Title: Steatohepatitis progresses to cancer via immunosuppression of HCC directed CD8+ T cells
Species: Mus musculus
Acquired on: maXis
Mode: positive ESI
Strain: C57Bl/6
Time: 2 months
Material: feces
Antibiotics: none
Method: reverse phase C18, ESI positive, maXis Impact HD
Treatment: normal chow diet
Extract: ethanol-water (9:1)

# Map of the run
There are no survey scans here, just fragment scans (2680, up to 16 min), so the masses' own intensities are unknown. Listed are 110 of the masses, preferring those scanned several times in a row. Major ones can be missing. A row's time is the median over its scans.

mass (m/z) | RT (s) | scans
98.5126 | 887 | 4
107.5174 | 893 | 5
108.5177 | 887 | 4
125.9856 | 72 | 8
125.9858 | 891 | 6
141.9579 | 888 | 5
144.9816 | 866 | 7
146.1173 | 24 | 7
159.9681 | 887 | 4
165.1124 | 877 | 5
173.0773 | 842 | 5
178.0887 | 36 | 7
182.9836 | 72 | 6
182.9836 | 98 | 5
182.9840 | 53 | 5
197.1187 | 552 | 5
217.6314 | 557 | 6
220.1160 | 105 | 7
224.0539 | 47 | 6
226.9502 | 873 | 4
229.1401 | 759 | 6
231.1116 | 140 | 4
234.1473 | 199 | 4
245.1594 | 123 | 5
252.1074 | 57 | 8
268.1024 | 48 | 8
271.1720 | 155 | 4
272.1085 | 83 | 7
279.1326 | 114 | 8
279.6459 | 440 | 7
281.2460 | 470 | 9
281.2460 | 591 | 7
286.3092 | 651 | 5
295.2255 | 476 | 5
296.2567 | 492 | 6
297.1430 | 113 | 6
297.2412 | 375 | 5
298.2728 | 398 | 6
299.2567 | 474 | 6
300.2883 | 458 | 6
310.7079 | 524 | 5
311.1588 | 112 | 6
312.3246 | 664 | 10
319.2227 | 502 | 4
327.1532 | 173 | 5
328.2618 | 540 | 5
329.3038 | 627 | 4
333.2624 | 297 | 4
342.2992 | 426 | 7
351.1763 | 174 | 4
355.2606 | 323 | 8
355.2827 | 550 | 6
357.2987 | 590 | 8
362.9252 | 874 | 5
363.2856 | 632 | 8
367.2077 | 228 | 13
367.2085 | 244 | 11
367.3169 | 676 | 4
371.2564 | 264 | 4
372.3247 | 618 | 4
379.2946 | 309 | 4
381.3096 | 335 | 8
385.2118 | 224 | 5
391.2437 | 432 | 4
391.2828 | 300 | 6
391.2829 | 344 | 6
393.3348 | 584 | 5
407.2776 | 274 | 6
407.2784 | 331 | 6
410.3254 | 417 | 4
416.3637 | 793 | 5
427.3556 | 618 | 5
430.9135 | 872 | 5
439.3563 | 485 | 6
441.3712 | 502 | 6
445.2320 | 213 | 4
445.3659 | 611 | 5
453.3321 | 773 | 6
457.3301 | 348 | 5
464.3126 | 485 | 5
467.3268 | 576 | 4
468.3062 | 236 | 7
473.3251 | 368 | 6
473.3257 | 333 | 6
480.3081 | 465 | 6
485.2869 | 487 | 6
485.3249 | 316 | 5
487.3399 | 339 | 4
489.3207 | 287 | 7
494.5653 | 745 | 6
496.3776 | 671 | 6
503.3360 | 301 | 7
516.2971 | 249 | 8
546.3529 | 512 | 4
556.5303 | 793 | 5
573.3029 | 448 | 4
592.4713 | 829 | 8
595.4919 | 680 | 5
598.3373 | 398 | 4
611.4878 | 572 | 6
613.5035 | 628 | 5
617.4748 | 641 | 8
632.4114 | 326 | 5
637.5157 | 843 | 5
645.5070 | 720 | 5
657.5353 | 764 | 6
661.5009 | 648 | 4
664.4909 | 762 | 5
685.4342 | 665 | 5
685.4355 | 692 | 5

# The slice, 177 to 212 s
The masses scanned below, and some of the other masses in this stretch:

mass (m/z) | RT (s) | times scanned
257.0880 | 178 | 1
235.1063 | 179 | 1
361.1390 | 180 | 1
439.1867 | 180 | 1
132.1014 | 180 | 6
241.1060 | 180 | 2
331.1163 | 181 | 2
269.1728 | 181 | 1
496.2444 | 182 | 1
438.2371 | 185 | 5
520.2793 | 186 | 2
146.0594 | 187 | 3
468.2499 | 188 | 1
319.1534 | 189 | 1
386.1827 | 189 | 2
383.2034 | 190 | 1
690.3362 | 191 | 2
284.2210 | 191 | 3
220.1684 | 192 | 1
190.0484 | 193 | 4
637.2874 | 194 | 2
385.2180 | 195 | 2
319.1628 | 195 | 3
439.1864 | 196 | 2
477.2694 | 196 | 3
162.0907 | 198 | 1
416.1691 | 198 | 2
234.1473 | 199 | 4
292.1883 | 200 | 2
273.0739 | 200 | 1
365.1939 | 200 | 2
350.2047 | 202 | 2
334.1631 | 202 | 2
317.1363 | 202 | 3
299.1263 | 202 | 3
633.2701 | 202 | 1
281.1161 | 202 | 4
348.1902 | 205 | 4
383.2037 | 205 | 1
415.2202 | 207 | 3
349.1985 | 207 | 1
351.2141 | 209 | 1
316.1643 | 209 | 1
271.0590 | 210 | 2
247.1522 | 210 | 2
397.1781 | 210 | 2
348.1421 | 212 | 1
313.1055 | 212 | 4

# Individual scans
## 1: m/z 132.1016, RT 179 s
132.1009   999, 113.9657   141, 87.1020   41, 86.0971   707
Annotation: Neutral losses: CH2O2 to 86.0971. Tentatively Leucine, CC(C)CC(N)C(=O)O or a related isomer (C6H13NO2, [M+H]+). Confidence 0.61. Class: Carboxylic acids and derivatives.

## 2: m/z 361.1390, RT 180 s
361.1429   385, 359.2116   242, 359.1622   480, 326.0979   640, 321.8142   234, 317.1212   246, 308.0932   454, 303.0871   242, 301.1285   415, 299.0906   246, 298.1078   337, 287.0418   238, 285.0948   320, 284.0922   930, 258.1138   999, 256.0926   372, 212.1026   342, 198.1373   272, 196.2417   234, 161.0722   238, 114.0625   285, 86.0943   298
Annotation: By mass alone: 86.0943 C5H12N+. Often a marker: 86.0943 (leucine or isoleucine immonium); isomers are possible. Formula candidates: C18H21N2O6+ 0.40. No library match.

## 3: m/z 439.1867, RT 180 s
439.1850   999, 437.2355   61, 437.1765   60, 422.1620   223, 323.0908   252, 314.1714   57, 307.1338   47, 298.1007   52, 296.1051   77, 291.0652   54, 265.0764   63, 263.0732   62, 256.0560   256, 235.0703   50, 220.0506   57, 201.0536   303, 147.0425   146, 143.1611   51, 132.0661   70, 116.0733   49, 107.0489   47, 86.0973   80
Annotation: Neutral losses: NH3 to 422.1620. Tentative composition C24H27N2O6+. This scan alone may not settle the call. Confidence 0.79.

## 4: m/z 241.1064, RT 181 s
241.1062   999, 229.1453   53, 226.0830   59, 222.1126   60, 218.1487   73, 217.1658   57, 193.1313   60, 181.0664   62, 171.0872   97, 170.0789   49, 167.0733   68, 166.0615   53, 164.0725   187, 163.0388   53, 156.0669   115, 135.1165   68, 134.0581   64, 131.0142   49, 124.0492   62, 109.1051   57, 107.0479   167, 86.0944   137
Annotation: Tentative composition C12H17O5+. This ion alone may not settle the call.

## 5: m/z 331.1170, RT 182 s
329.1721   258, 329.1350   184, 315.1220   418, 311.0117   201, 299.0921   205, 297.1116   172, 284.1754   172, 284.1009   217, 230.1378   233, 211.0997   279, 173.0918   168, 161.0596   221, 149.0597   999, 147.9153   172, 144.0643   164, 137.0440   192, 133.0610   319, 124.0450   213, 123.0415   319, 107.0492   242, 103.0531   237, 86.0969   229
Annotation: Neutral losses: CH4O to 299.0921. By mass alone: 86.0969 C5H12N+. Often a marker: 86.0969 (leucine or isoleucine immonium); isomers are possible. No confident formula. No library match.

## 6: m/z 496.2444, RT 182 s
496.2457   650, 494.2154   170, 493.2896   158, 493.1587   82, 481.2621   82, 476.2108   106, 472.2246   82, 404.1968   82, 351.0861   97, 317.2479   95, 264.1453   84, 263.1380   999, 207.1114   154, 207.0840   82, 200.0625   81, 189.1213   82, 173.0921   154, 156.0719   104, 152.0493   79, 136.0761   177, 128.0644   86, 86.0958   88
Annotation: By mass alone: 86.0958 C5H12N+. No confident formula. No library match.

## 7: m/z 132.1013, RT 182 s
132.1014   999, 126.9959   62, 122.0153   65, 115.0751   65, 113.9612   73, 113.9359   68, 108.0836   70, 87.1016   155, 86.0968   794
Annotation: Neutral losses: CH2O2 to 86.0968. Peaks explained: 115.0751 C6H11O2+, 86.0968 C5H12N+. Tentatively Leucine, CC(C)CC(N)C(=O)O or a related isomer (C6H13NO2, [M+H]+). Confidence 0.60. Class: Carboxylic acids and derivatives.

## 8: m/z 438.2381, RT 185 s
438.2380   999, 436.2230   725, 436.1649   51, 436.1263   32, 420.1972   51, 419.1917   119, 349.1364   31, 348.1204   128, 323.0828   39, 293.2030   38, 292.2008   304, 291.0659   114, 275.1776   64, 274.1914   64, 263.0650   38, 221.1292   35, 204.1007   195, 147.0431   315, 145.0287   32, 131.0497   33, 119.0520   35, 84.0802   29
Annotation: Assigned ions: 292.2008 C16H26N3O2+, 147.0431 C9H7O2+. Composition C25H32N3O4+; not identified further.

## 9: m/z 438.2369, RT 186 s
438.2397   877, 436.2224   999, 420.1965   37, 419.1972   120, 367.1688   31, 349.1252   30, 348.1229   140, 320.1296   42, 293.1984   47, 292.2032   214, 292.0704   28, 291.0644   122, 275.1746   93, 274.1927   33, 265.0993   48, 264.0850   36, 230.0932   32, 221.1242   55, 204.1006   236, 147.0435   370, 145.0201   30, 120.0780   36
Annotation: Fragment formulas: 293.1984 C20H25N2+, 275.1746 C16H23N2O2+, 204.1006 C12H14NO2+, 147.0435 C9H7O2+. Tentative composition C25H32N3O4+.

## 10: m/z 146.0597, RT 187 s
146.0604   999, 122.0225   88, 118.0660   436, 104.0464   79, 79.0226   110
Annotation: Tentative composition C9H8NO+. Confidence 0.62.

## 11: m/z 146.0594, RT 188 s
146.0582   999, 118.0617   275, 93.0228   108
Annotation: Composition C9H8NO+; not identified further. This scan alone may not settle the call.

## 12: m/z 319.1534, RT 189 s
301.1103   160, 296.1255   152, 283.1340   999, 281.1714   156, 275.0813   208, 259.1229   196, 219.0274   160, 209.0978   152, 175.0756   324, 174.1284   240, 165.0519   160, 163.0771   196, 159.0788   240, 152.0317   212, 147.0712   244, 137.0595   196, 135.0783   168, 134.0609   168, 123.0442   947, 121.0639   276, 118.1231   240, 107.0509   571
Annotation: Neutral losses: 2 H2O to 283.1340. By mass alone: 118.1231 C6H16NO+. No confident formula. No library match.

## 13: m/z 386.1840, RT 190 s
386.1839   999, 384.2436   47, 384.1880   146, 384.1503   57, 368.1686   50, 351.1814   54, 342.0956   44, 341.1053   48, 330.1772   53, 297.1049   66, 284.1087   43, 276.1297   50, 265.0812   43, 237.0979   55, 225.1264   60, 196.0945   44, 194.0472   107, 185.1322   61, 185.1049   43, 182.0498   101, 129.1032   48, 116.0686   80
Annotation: By mass alone: 129.1032 C6H13N2O+, 116.0686 C5H10NO2+. No confident formula. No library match.

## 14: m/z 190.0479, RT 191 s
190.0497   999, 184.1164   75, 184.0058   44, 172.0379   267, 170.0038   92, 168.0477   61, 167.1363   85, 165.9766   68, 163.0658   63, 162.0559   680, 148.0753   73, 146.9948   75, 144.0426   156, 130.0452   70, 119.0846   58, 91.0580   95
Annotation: Neutral losses: H2O to 172.0379, CH2O2 to 144.0426. [M+H]+ of C10H7NO3; best candidate, uncertain: Kynurenic acid, O=C(O)c1cc(=O)c2ccccc2[nH]1. This scan alone may not settle the call. Confidence 0.51.
Chance of each structure for C10H7NO3 [M+H]+: Kynurenic acid, O=C(O)c1cc(=O)c2ccccc2[nH]1: 0.51 | 8-hydroxy-2-quinolinecarboxylic acid, O=C(O)c1ccc2cccc(O)c2n1: 0.09 | something else: 0.40

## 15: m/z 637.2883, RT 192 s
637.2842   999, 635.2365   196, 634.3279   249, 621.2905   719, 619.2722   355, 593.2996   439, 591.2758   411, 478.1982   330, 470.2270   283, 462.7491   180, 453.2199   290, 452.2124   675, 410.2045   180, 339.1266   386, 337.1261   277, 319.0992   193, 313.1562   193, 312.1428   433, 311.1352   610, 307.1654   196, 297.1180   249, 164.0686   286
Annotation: Neutral losses: H2O to 619.2722, CO2 to 593.2996. C33H41N4O9+; most likely C33H40N4O9 as [M+H]+. No structure assigned. This scan alone may not settle the call. Confidence 0.84.

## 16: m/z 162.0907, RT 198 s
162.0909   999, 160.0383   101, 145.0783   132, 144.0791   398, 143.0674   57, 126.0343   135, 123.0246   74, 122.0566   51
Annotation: Neutral losses: H2O to 144.0791. C10H12NO+; most likely C10H11NO as [M+H]+. No structure assigned.

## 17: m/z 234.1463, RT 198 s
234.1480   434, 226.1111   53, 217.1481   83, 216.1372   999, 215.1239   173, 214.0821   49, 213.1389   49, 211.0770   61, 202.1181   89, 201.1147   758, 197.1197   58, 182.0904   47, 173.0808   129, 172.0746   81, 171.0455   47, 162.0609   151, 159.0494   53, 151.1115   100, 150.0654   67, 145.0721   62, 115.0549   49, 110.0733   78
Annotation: Neutral losses: H2O to 216.1372. Composition C14H20NO2+; not identified further. This scan alone may not settle the call. Confidence 0.91.

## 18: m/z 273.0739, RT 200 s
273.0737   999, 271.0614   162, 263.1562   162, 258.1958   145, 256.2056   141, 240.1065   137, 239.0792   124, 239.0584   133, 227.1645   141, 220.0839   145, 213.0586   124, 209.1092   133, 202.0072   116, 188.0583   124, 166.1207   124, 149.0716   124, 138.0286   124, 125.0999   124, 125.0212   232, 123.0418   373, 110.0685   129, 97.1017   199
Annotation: Tentative composition C15H13O5+. This scan alone may not settle the call.

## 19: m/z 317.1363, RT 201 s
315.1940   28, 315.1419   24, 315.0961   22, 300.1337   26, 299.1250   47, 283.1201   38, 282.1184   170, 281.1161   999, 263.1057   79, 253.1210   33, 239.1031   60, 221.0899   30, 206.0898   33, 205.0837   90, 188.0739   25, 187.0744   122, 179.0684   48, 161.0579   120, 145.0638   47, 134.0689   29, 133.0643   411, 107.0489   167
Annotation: Fragment formulas: 281.1161 C18H17O3+, 133.0643 C9H9O+. C18H21O5+; most likely C18H20O5 as [M+H]+. No structure assigned. Confidence 0.98.

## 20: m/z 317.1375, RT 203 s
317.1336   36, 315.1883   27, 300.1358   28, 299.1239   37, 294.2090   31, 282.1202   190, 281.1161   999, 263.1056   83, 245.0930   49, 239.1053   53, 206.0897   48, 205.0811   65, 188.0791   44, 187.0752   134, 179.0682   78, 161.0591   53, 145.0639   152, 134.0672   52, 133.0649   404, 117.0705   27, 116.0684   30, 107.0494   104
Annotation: C18H21O5+; most likely C18H20O5 as [M+H]+. No structure assigned. Confidence 0.97.

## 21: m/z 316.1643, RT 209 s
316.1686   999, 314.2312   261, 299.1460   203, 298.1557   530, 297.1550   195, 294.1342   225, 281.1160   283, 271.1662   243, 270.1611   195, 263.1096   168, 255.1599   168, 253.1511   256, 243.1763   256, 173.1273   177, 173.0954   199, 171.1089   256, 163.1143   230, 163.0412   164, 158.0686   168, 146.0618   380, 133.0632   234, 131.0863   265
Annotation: Neutral losses: H2O to 298.1557, CH2O2 to 270.1611. No confident formula. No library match.

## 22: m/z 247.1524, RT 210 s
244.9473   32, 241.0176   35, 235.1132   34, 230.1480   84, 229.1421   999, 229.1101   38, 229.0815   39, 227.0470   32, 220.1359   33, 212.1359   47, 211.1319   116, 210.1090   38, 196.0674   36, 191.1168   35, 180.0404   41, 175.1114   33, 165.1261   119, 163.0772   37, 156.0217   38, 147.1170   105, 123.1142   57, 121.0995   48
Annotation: Fragments: 229.1421 C12H21O4+, 211.1319 C12H19O3+, 165.1261 C11H17O+, 147.1170 C11H15+, 121.0995 C9H13+. C12H23O5+; most likely C12H22O5 as [M+H]+. No structure assigned. Confidence 0.94.

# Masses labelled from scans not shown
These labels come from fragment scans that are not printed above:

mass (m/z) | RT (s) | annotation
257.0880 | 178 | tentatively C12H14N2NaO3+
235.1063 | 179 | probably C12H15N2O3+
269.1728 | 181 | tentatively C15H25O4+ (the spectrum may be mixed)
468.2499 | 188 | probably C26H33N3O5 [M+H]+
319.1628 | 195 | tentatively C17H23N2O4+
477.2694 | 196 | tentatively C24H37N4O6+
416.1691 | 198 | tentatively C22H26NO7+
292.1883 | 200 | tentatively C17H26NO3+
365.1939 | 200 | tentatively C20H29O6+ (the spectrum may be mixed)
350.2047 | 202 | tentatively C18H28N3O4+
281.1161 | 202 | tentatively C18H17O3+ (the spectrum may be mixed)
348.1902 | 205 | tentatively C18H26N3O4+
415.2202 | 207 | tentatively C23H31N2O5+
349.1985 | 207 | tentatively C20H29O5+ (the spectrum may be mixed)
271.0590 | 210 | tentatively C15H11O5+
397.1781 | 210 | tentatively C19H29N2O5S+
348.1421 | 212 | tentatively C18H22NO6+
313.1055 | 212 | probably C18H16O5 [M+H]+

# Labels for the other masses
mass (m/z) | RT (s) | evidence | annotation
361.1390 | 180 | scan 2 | unknown
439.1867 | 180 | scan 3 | tentatively C24H27N2O6+
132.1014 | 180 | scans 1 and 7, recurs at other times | tentatively Leucine or an isomer, C6H13NO2 [M+H]+ (perhaps background, or a peak's tail)
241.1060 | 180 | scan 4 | tentatively C12H17O5+
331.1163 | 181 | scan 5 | unknown
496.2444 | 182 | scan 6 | unknown
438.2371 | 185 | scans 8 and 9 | probably C25H32N3O4+
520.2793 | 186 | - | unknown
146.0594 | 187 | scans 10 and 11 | tentatively C9H8NO+
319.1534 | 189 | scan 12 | unknown
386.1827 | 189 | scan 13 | unknown
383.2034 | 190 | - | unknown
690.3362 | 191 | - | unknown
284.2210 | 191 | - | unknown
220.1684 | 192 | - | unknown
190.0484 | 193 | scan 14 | tentatively Kynurenic acid, C10H7NO3 [M+H]+
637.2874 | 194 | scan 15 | probably C33H40N4O9 [M+H]+
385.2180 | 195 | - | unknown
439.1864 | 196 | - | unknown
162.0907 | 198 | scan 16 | probably C10H11NO [M+H]+
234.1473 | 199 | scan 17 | probably C14H20NO2+
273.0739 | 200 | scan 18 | tentatively C15H13O5+
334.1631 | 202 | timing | probably [M+NH4]+ of the molecule that gives 317.1363 (C18H20O5)
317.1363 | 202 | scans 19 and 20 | probably C18H20O5 [M+H]+
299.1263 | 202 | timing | probably [M+H-H2O]+ of the molecule that gives 317.1363 (C18H20O5)
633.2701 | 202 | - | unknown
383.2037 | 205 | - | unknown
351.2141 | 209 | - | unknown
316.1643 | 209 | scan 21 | unknown
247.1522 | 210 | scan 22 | probably C12H22O5 [M+H]+

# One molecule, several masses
- At 202 s, 3 masses probably come from one molecule, C18H20O5: 317.1363 [M+H]+, 334.1631 [M+NH4]+ and 299.1263 [M+H-H2O]+.